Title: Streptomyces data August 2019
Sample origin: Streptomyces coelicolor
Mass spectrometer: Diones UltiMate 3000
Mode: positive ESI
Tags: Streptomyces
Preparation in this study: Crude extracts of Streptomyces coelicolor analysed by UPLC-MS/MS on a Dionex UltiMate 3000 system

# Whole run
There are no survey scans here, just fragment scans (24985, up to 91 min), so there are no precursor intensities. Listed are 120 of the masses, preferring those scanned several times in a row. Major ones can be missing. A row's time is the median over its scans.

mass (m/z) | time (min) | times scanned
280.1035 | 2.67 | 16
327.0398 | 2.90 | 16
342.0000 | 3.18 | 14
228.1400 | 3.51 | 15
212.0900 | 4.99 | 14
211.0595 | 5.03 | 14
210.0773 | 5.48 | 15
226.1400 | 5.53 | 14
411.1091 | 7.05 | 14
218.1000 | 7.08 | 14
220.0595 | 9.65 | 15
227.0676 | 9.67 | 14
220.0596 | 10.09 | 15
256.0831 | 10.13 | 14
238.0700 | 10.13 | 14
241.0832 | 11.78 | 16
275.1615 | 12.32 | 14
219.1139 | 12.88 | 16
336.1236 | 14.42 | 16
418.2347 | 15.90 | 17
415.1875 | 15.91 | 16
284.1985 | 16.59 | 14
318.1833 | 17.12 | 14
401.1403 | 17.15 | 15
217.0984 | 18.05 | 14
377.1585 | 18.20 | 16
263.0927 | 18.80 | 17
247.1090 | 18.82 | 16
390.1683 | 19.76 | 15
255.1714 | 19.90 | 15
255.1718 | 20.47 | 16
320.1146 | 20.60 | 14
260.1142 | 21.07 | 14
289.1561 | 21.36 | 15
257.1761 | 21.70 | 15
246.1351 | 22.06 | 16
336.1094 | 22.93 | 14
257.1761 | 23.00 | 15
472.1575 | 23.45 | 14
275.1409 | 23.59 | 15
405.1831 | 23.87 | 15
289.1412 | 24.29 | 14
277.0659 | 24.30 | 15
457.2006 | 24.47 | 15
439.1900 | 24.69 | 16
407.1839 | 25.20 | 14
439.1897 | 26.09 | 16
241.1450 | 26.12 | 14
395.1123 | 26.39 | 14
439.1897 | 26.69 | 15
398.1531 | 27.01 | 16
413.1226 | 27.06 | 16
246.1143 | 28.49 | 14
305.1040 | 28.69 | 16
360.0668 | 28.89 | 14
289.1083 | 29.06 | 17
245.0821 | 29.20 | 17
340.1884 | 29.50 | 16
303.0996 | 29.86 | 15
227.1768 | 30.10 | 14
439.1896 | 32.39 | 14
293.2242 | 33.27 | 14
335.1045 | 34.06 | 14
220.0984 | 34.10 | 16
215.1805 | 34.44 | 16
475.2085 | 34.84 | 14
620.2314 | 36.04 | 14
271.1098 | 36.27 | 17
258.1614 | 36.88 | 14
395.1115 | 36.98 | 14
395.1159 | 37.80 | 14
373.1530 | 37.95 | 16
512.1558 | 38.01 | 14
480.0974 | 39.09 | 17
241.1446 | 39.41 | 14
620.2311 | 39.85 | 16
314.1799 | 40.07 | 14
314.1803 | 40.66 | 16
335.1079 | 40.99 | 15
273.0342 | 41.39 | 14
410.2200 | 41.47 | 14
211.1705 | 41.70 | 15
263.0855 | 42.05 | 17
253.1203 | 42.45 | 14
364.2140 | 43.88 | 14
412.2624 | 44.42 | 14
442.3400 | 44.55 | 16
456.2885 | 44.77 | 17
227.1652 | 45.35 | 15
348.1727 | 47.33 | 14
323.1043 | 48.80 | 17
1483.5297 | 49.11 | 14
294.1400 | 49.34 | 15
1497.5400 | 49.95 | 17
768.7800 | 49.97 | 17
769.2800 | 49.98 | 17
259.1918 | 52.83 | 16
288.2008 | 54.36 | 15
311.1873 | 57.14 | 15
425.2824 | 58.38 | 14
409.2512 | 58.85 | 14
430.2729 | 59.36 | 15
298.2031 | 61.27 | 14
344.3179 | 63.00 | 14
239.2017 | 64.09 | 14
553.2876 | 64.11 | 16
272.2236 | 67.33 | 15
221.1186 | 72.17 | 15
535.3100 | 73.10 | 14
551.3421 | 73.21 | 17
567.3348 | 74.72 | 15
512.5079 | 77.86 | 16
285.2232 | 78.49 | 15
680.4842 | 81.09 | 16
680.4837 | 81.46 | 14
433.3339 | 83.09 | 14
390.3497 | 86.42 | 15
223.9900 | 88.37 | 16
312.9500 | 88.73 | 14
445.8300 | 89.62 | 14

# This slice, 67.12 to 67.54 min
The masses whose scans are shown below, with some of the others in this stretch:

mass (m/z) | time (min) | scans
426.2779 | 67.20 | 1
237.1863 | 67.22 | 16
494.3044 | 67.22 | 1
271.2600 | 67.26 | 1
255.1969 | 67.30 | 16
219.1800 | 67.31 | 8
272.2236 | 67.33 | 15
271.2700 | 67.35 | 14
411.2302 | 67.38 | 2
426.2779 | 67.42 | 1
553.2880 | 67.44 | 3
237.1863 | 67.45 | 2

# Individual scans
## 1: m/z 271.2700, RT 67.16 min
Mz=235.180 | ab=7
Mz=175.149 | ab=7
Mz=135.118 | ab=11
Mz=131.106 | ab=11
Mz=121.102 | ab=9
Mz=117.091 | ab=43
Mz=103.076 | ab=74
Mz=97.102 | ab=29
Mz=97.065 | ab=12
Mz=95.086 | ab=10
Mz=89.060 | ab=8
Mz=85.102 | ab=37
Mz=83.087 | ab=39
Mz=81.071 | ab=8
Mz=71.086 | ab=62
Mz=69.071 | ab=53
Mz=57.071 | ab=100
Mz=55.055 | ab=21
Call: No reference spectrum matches. No confident formula. By mass alone: 71.086 C5H11+, 69.071 C5H9+, 57.071 C4H9+, 55.055 C4H7+.

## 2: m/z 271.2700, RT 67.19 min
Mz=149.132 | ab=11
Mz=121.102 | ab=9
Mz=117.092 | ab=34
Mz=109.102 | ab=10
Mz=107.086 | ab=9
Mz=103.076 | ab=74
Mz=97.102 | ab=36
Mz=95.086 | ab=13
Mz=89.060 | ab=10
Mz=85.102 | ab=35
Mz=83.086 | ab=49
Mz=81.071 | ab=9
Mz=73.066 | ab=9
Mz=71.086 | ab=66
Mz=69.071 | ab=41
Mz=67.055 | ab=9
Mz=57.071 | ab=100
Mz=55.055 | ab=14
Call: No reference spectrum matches. No confident formula. By mass alone: 71.086 C5H11+, 69.071 C5H9+, 67.055 C5H7+, 57.071 C4H9+, 55.055 C4H7+.

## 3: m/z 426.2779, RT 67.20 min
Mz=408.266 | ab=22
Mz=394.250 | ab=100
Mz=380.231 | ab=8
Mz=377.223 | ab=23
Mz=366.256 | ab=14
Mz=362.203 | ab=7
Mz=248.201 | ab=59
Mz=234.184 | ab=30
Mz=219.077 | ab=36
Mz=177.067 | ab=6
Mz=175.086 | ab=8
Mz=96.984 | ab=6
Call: Best ion formula, uncertain: C25H36N3O3+.
Fragment ions: 408.266: C25H34N3O2+ (loss of H2O); 394.250: C24H32N3O2+ (loss of CH4O); 377.223: C24H29N2O2+; 366.256: C23H32N3O+ (loss of C2H4O2); 248.201: C16H26NO+ (loss of C9H10N2O2); 219.077: C11H11N2O3+; 177.067: C9H9N2O2+; 175.086: C10H11N2O+

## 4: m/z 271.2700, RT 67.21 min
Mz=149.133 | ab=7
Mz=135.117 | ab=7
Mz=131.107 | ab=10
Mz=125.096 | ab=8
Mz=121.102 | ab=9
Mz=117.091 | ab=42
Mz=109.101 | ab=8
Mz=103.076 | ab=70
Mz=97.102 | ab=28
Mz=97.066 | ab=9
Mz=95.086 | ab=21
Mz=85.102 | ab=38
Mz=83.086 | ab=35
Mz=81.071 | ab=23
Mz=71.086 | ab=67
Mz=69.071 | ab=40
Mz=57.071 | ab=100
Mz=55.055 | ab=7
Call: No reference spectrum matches. No confident formula. By mass alone: 71.086 C5H11+, 69.071 C5H9+, 57.071 C4H9+.

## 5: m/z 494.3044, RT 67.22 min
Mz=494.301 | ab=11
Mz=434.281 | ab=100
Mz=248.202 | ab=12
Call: Best ion formula, uncertain: C29H40N3O4+.
Fragment ions: 494.301: C29H40N3O4+ (precursor); 434.281: C27H36N3O2+ (loss of C2H4O2); 248.202: C16H26NO+

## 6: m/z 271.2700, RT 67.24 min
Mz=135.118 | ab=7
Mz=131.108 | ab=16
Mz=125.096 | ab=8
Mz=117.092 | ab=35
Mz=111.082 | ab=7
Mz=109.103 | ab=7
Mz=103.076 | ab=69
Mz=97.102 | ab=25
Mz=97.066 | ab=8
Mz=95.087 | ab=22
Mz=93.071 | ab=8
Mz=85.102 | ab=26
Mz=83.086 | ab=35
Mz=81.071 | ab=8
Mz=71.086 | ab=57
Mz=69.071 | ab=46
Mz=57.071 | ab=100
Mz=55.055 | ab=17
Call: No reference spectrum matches. No confident formula. By mass alone: 71.086 C5H11+, 69.071 C5H9+, 57.071 C4H9+.

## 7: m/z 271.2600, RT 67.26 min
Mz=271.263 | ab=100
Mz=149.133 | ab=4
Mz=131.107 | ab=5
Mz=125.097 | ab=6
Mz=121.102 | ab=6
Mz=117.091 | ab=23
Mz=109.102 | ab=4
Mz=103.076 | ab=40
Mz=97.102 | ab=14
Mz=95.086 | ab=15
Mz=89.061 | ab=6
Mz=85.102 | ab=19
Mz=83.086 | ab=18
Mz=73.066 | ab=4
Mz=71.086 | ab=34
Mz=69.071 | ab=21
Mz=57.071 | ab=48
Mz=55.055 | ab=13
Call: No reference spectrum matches. No confident formula. By mass alone: 71.086 C5H11+, 69.071 C5H9+, 57.071 C4H9+, 55.055 C4H7+.

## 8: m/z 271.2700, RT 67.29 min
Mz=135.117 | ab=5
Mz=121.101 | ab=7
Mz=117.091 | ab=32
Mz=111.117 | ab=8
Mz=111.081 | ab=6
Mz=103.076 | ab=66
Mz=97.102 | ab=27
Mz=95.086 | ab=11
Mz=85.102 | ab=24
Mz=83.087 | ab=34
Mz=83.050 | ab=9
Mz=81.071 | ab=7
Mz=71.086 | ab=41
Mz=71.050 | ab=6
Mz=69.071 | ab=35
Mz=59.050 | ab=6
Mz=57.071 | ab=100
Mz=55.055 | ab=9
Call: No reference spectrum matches. No confident formula. By mass alone: 71.086 C5H11+, 71.050 C4H7O+, 69.071 C5H9+, 57.071 C4H9+, 55.055 C4H7+.

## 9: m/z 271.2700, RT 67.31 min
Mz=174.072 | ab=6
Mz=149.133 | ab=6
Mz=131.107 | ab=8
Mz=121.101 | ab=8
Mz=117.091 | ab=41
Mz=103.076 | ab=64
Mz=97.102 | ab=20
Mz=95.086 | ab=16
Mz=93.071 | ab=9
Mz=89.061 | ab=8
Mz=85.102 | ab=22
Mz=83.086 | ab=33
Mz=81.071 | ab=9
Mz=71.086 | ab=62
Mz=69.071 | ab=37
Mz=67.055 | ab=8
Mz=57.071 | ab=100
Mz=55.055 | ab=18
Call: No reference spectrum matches. No confident formula. By mass alone: 71.086 C5H11+, 69.071 C5H9+, 67.055 C5H7+, 57.071 C4H9+, 55.055 C4H7+.

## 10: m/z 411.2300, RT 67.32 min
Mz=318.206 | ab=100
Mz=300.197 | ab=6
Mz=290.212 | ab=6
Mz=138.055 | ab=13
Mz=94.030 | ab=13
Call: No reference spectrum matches. Candidate ion formulas, none certain: C24H31N2O4+, score 0.69. The first would be C24H30N2O4 as [M+H]+. If C24H31N2O4+: assigned product ions: 318.206 C19H28NO3+, 300.197 C19H26NO2+, 290.212 C18H28NO2+, 138.055 C7H8NO2+, 94.030 C5H4NO+.

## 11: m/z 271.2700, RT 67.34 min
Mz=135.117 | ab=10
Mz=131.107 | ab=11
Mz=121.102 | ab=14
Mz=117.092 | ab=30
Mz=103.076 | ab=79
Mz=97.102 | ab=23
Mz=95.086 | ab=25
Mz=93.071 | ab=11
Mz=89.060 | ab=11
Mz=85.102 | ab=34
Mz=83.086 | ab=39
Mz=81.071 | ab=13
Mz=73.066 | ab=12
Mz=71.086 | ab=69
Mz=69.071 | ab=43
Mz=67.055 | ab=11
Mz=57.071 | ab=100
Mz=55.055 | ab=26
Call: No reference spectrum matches. No confident formula. By mass alone: 71.086 C5H11+, 69.071 C5H9+, 67.055 C5H7+, 57.071 C4H9+, 55.055 C4H7+.

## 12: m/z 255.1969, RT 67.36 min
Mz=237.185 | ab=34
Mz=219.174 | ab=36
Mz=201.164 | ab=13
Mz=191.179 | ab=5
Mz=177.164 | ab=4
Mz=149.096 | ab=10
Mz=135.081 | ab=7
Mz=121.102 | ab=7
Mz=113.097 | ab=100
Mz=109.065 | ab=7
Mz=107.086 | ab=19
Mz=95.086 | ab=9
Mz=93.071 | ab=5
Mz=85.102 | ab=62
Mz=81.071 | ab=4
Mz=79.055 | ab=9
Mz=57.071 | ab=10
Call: Ion formula C15H27O3+; adduct and structure open.
Fragment ions: 237.185: C15H25O2+ (loss of H2O); 219.174: C15H23O+ (loss of 2 H2O); 201.164: C15H21+ (loss of 3 H2O); 191.179: C14H23+ (loss of CH2O2 + H2O); 177.164: C13H21+ (loss of C2H6O3); 135.081: C9H11O+; 121.102: C9H13+ (loss of C6H14O3); 113.097: C7H13O+ (loss of C8H14O2); 109.065: C7H9O+ (loss of C8H18O2); 107.086: C8H11+ (loss of C7H16O3); 95.086: C7H11+ (loss of C8H16O3); 93.071: C7H9+ (loss of C8H18O3); 85.102: C6H13+ (loss of C9H14O3); 81.071: C6H9+ (loss of C9H18O3); 79.055: C6H7+ (loss of C9H20O3); 57.071: C4H9+ (loss of C11H18O3)

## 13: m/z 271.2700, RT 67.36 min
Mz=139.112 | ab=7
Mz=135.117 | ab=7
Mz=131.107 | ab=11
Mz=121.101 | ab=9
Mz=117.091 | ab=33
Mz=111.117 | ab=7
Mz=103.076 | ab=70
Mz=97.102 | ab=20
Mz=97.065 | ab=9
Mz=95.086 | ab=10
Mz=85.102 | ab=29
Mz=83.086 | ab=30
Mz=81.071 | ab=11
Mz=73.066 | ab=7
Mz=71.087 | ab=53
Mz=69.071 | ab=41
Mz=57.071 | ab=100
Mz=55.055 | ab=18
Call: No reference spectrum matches. No confident formula. By mass alone: 71.087 C5H11+, 69.071 C5H9+, 57.071 C4H9+.

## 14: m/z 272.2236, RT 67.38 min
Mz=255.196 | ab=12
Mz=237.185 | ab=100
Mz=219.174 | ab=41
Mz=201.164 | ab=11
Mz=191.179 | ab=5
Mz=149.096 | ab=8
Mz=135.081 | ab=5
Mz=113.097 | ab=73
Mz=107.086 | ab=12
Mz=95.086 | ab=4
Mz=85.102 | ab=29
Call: Ion formula C15H30NO3+; adduct and structure open.
Fragment ions: 255.196: C15H27O3+ (loss of NH3); 237.185: C15H25O2+ (loss of H2O + NH3); 219.174: C15H23O+ (loss of 2 H2O + NH3); 201.164: C15H21+; 191.179: C14H23+; 149.096: C10H13O+; 135.081: C9H11O+; 113.097: C7H13O+ (loss of C8H17NO2); 107.086: C8H11+; 95.086: C7H11+ (loss of C8H19NO3); 85.102: C6H13+ (loss of C9H17NO3)

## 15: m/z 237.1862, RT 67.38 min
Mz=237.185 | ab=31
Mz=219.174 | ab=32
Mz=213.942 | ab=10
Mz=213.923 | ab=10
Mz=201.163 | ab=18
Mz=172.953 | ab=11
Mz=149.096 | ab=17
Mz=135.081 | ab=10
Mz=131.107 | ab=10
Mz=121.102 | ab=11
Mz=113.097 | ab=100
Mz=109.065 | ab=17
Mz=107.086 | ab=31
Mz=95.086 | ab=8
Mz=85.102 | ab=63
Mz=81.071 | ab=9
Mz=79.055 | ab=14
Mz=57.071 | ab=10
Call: Ion formula C15H25O2+; adduct and structure open.
Fragment ions: 237.185: C15H25O2+ (precursor); 219.174: C15H23O+ (loss of H2O); 201.163: C15H21+ (loss of 2 H2O); 149.096: C10H13O+ (loss of C5H12O); 135.081: C9H11O+ (loss of C6H14O); 131.107: C7H15O2+ (loss of C8H10); 121.102: C9H13+ (loss of C6H12O2); 113.097: C7H13O+ (loss of C8H12O); 109.065: C7H9O+ (loss of C8H16O); 107.086: C8H11+ (loss of C7H14O2); 95.086: C7H11+ (loss of C8H14O2); 85.102: C6H13+ (loss of C9H12O2); 81.071: C6H9+ (loss of C9H16O2); 79.055: C6H7+ (loss of C9H18O2); 57.071: C4H9+ (loss of C11H16O2)

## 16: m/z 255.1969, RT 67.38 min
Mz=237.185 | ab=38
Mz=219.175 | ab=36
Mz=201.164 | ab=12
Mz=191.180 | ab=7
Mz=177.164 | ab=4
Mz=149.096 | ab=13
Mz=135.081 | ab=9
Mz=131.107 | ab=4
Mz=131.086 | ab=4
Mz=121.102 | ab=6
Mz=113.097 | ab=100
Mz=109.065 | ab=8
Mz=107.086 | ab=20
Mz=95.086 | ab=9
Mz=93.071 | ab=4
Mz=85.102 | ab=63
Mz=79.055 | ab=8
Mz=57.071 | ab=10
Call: Ion formula C15H27O3+; adduct and structure open.
Fragment ions: 237.185: C15H25O2+ (loss of H2O); 219.175: C15H23O+ (loss of 2 H2O); 201.164: C15H21+ (loss of 3 H2O); 191.180: C14H23+ (loss of CH2O2 + H2O); 177.164: C13H21+ (loss of C2H6O3); 135.081: C9H11O+; 131.107: C7H15O2+ (loss of C8H12O); 131.086: C10H11+; 121.102: C9H13+ (loss of C6H14O3); 113.097: C7H13O+ (loss of C8H14O2); 109.065: C7H9O+ (loss of C8H18O2); 107.086: C8H11+ (loss of C7H16O3); 95.086: C7H11+ (loss of C8H16O3); 93.071: C7H9+ (loss of C8H18O3); 85.102: C6H13+ (loss of C9H14O3); 79.055: C6H7+ (loss of C9H20O3); 57.071: C4H9+ (loss of C11H18O3)

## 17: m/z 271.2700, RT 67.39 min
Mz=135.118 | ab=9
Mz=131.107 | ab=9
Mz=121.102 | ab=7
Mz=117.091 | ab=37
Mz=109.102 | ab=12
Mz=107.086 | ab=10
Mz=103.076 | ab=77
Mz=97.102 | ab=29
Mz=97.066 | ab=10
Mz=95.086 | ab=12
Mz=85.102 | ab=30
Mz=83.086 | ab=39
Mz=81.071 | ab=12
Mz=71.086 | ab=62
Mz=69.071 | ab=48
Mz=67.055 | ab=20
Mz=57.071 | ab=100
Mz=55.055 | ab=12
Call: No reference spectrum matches. No confident formula. By mass alone: 71.086 C5H11+, 69.071 C5H9+, 57.071 C4H9+, 55.055 C4H7+.

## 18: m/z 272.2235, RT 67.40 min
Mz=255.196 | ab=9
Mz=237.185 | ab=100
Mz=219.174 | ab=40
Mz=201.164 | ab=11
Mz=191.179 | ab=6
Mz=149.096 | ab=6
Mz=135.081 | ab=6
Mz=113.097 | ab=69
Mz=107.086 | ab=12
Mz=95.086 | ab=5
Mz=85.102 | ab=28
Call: Ion formula C15H30NO3+; adduct and structure open.
Fragment ions: 255.196: C15H27O3+ (loss of NH3); 237.185: C15H25O2+ (loss of H2O + NH3); 219.174: C15H23O+ (loss of 2 H2O + NH3); 201.164: C15H21+; 191.179: C14H23+; 149.096: C10H13O+; 135.081: C9H11O+; 113.097: C7H13O+ (loss of C8H17NO2); 107.086: C8H11+; 95.086: C7H11+ (loss of C8H19NO3); 85.102: C6H13+ (loss of C9H17NO3)

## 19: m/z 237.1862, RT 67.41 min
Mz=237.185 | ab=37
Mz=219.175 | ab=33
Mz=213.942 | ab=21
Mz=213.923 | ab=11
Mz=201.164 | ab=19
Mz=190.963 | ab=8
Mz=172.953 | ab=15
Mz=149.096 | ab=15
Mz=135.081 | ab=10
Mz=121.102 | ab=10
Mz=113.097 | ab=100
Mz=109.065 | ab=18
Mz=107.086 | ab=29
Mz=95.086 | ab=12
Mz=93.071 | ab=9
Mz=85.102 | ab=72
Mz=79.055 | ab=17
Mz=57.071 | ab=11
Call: Ion formula C15H25O2+; adduct and structure open.
Fragment ions: 237.185: C15H25O2+ (precursor); 219.175: C15H23O+ (loss of H2O); 201.164: C15H21+ (loss of 2 H2O); 149.096: C10H13O+ (loss of C5H12O); 135.081: C9H11O+ (loss of C6H14O); 121.102: C9H13+ (loss of C6H12O2); 113.097: C7H13O+ (loss of C8H12O); 109.065: C7H9O+ (loss of C8H16O); 107.086: C8H11+ (loss of C7H14O2); 95.086: C7H11+ (loss of C8H14O2); 93.071: C7H9+ (loss of C8H16O2); 85.102: C6H13+ (loss of C9H12O2); 79.055: C6H7+ (loss of C9H18O2); 57.071: C4H9+ (loss of C11H16O2)

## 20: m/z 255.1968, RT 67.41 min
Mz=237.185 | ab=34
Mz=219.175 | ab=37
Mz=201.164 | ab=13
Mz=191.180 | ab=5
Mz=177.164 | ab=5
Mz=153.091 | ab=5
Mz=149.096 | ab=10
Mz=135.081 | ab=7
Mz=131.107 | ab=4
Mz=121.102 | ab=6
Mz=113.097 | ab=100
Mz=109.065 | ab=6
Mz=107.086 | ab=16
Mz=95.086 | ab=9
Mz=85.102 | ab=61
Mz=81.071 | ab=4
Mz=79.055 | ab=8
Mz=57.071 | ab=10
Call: Ion formula C15H27O3+; adduct and structure open.
Fragment ions: 237.185: C15H25O2+ (loss of H2O); 219.175: C15H23O+ (loss of 2 H2O); 201.164: C15H21+ (loss of 3 H2O); 191.180: C14H23+ (loss of CH2O2 + H2O); 177.164: C13H21+ (loss of C2H6O3); 153.091: C9H13O2+ (loss of C6H14O); 135.081: C9H11O+; 131.107: C7H15O2+ (loss of C8H12O); 121.102: C9H13+ (loss of C6H14O3); 113.097: C7H13O+ (loss of C8H14O2); 109.065: C7H9O+ (loss of C8H18O2); 107.086: C8H11+ (loss of C7H16O3); 95.086: C7H11+ (loss of C8H16O3); 85.102: C6H13+ (loss of C9H14O3); 81.071: C6H9+ (loss of C9H18O3); 79.055: C6H7+ (loss of C9H20O3); 57.071: C4H9+ (loss of C11H18O3)

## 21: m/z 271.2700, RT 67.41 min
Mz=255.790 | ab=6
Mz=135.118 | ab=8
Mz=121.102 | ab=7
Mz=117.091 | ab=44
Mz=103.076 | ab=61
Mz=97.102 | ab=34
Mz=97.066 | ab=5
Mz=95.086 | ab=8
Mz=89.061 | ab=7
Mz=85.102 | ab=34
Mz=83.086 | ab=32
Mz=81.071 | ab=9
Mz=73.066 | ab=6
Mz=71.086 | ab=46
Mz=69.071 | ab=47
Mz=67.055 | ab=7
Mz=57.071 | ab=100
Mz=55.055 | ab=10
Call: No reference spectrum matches. No confident formula. By mass alone: 71.086 C5H11+, 69.071 C5H9+, 57.071 C4H9+.

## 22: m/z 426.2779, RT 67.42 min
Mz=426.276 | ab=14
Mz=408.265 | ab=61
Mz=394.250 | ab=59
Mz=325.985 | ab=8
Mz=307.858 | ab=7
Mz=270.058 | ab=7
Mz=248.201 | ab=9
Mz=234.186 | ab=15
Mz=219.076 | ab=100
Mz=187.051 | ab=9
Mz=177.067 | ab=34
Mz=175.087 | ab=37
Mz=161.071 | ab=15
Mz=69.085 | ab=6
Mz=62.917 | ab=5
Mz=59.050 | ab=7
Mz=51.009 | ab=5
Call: Likely formula C25H35N3O3 ([M+H]+, ion C25H36N3O3+). This scan alone may not settle the call.
Fragment ions: 426.276: C25H36N3O3+ (precursor); 408.265: C25H34N3O2+ (loss of H2O); 394.250: C24H32N3O2+ (loss of CH4O); 248.201: C16H26NO+ (loss of C9H10N2O2); 234.186: C15H24NO+ (loss of C10H12N2O2); 219.076: C11H11N2O3+; 187.051: C10H7N2O2+; 177.067: C9H9N2O2+; 175.087: C10H11N2O+; 161.071: C9H9N2O+; 59.050: C3H7O+

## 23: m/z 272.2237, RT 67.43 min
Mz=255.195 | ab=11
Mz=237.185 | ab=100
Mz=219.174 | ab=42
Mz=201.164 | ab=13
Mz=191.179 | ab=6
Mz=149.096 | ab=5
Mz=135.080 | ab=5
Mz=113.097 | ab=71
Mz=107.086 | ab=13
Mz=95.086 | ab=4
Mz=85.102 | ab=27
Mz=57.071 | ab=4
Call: Ion formula C15H30NO3+; adduct and structure open.
Fragment ions: 255.195: C15H27O3+ (loss of NH3); 237.185: C15H25O2+ (loss of H2O + NH3); 219.174: C15H23O+ (loss of 2 H2O + NH3); 201.164: C15H21+; 191.179: C14H23+; 149.096: C10H13O+; 135.080: C9H11O+; 113.097: C7H13O+ (loss of C8H17NO2); 107.086: C8H11+; 95.086: C7H11+ (loss of C8H19NO3); 85.102: C6H13+ (loss of C9H17NO3); 57.071: C4H9+

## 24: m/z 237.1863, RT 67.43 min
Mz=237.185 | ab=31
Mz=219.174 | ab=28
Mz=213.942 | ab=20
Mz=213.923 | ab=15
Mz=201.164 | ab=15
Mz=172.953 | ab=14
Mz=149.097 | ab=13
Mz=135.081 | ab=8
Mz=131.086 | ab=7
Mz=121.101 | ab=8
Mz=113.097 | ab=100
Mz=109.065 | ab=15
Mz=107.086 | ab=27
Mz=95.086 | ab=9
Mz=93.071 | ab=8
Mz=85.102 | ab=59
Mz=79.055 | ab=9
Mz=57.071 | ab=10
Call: Ion formula C15H25O2+; adduct and structure open.
Fragment ions: 237.185: C15H25O2+ (precursor); 219.174: C15H23O+ (loss of H2O); 201.164: C15H21+ (loss of 2 H2O); 149.097: C10H13O+ (loss of C5H12O); 135.081: C9H11O+ (loss of C6H14O); 121.101: C9H13+ (loss of C6H12O2); 113.097: C7H13O+ (loss of C8H12O); 109.065: C7H9O+ (loss of C8H16O); 107.086: C8H11+ (loss of C7H14O2); 95.086: C7H11+ (loss of C8H14O2); 93.071: C7H9+ (loss of C8H16O2); 85.102: C6H13+ (loss of C9H12O2); 79.055: C6H7+ (loss of C9H18O2); 57.071: C4H9+ (loss of C11H16O2)

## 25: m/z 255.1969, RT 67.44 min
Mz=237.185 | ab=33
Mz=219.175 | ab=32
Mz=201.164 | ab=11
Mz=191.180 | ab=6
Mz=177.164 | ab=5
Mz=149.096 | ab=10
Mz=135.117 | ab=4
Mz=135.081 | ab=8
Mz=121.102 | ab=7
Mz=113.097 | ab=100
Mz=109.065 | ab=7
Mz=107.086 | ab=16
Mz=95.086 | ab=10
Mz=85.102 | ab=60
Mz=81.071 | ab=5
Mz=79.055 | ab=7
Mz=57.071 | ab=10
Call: Ion formula C15H27O3+; adduct and structure open.
Fragment ions: 237.185: C15H25O2+ (loss of H2O); 219.175: C15H23O+ (loss of 2 H2O); 201.164: C15H21+ (loss of 3 H2O); 191.180: C14H23+ (loss of CH2O2 + H2O); 177.164: C13H21+ (loss of C2H6O3); 135.117: C10H15+ (loss of C5H12O3); 135.081: C9H11O+; 121.102: C9H13+ (loss of C6H14O3); 113.097: C7H13O+ (loss of C8H14O2); 109.065: C7H9O+ (loss of C8H18O2); 107.086: C8H11+ (loss of C7H16O3); 95.086: C7H11+ (loss of C8H16O3); 85.102: C6H13+ (loss of C9H14O3); 81.071: C6H9+ (loss of C9H18O3); 79.055: C6H7+ (loss of C9H20O3); 57.071: C4H9+ (loss of C11H18O3)

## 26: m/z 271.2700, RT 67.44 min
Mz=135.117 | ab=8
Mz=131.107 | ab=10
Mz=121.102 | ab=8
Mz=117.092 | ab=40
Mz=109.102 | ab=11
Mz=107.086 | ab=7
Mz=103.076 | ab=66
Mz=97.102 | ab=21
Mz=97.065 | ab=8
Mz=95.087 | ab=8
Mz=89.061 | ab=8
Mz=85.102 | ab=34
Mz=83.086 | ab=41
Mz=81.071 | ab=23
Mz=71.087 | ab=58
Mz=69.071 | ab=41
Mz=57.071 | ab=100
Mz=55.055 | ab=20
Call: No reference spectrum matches. No confident formula. By mass alone: 71.087 C5H11+, 69.071 C5H9+, 57.071 C4H9+.

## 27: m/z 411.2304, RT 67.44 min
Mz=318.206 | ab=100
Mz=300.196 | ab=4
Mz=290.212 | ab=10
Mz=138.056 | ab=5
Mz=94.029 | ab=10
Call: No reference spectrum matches. Candidate ion formulas, none certain: C24H31N2O4+, score 0.65. The first would be C24H30N2O4 as [M+H]+. If C24H31N2O4+: assigned ions: 318.206 C19H28NO3+, 300.196 C19H26NO2+, 290.212 C18H28NO2+, 138.056 C7H8NO2+, 94.029 C5H4NO+.

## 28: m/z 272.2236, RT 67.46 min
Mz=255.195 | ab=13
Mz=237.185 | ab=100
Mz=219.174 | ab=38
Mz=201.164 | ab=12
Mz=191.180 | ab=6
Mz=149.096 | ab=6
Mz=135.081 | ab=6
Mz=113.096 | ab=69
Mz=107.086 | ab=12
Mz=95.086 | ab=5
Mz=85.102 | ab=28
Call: Ion formula C15H30NO3+; adduct and structure open.
Fragment ions: 255.195: C15H27O3+ (loss of NH3); 237.185: C15H25O2+ (loss of H2O + NH3); 219.174: C15H23O+ (loss of 2 H2O + NH3); 201.164: C15H21+; 191.180: C14H23+; 149.096: C10H13O+; 135.081: C9H11O+; 113.096: C7H13O+ (loss of C8H17NO2); 107.086: C8H11+; 95.086: C7H11+ (loss of C8H19NO3); 85.102: C6H13+ (loss of C9H17NO3)

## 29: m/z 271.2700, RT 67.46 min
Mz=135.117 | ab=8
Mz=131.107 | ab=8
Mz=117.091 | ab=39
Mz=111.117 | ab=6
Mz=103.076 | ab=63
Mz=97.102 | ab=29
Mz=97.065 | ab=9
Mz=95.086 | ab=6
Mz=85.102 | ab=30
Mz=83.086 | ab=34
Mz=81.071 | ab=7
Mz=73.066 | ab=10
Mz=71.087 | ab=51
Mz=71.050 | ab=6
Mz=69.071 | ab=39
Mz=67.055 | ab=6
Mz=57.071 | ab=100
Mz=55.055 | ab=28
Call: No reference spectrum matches. No confident formula. By mass alone: 71.087 C5H11+, 71.050 C4H7O+, 69.071 C5H9+, 67.055 C5H7+, 57.071 C4H9+, 55.055 C4H7+.

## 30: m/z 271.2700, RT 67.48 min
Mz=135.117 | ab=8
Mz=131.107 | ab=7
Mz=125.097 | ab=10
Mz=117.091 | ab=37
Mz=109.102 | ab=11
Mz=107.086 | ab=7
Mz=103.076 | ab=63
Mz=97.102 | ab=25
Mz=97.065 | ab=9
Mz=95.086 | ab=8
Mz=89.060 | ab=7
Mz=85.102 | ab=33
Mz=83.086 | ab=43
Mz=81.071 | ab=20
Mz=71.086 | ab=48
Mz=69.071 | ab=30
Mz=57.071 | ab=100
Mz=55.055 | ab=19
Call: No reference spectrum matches. No confident formula. By mass alone: 71.086 C5H11+, 69.071 C5H9+, 57.071 C4H9+, 55.055 C4H7+.

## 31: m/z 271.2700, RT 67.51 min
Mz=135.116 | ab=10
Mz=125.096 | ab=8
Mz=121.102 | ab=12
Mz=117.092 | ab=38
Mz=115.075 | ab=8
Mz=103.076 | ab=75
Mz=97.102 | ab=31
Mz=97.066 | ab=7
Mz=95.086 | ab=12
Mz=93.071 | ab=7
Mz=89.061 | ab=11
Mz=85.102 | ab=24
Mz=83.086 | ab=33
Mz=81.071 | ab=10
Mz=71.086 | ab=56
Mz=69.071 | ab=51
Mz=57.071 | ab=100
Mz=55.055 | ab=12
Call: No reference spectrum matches. No confident formula. By mass alone: 71.086 C5H11+, 69.071 C5H9+, 57.071 C4H9+, 55.055 C4H7+.

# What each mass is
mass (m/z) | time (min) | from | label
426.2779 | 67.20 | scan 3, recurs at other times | tentatively C25H36N3O3+ (perhaps background, or a peak's tail)
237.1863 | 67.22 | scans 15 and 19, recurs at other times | C15H25O2+ (perhaps background, or a peak's tail)
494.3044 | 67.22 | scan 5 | tentatively C29H40N3O4+
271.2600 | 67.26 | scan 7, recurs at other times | unlabelled (perhaps background, or a peak's tail)
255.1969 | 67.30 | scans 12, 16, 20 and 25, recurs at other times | C15H27O3+ (perhaps background, or a peak's tail)
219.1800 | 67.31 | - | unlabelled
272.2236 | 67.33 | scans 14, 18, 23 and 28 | C15H30NO3+
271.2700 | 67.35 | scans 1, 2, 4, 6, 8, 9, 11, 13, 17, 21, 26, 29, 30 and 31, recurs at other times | unlabelled (perhaps background, or a peak's tail)
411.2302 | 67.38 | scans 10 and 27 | unlabelled
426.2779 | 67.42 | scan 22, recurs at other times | probably C25H35N3O3 [M+H]+ (perhaps background, or a peak's tail)
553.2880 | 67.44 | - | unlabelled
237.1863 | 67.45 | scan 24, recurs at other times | C15H25O2+ (perhaps background, or a peak's tail)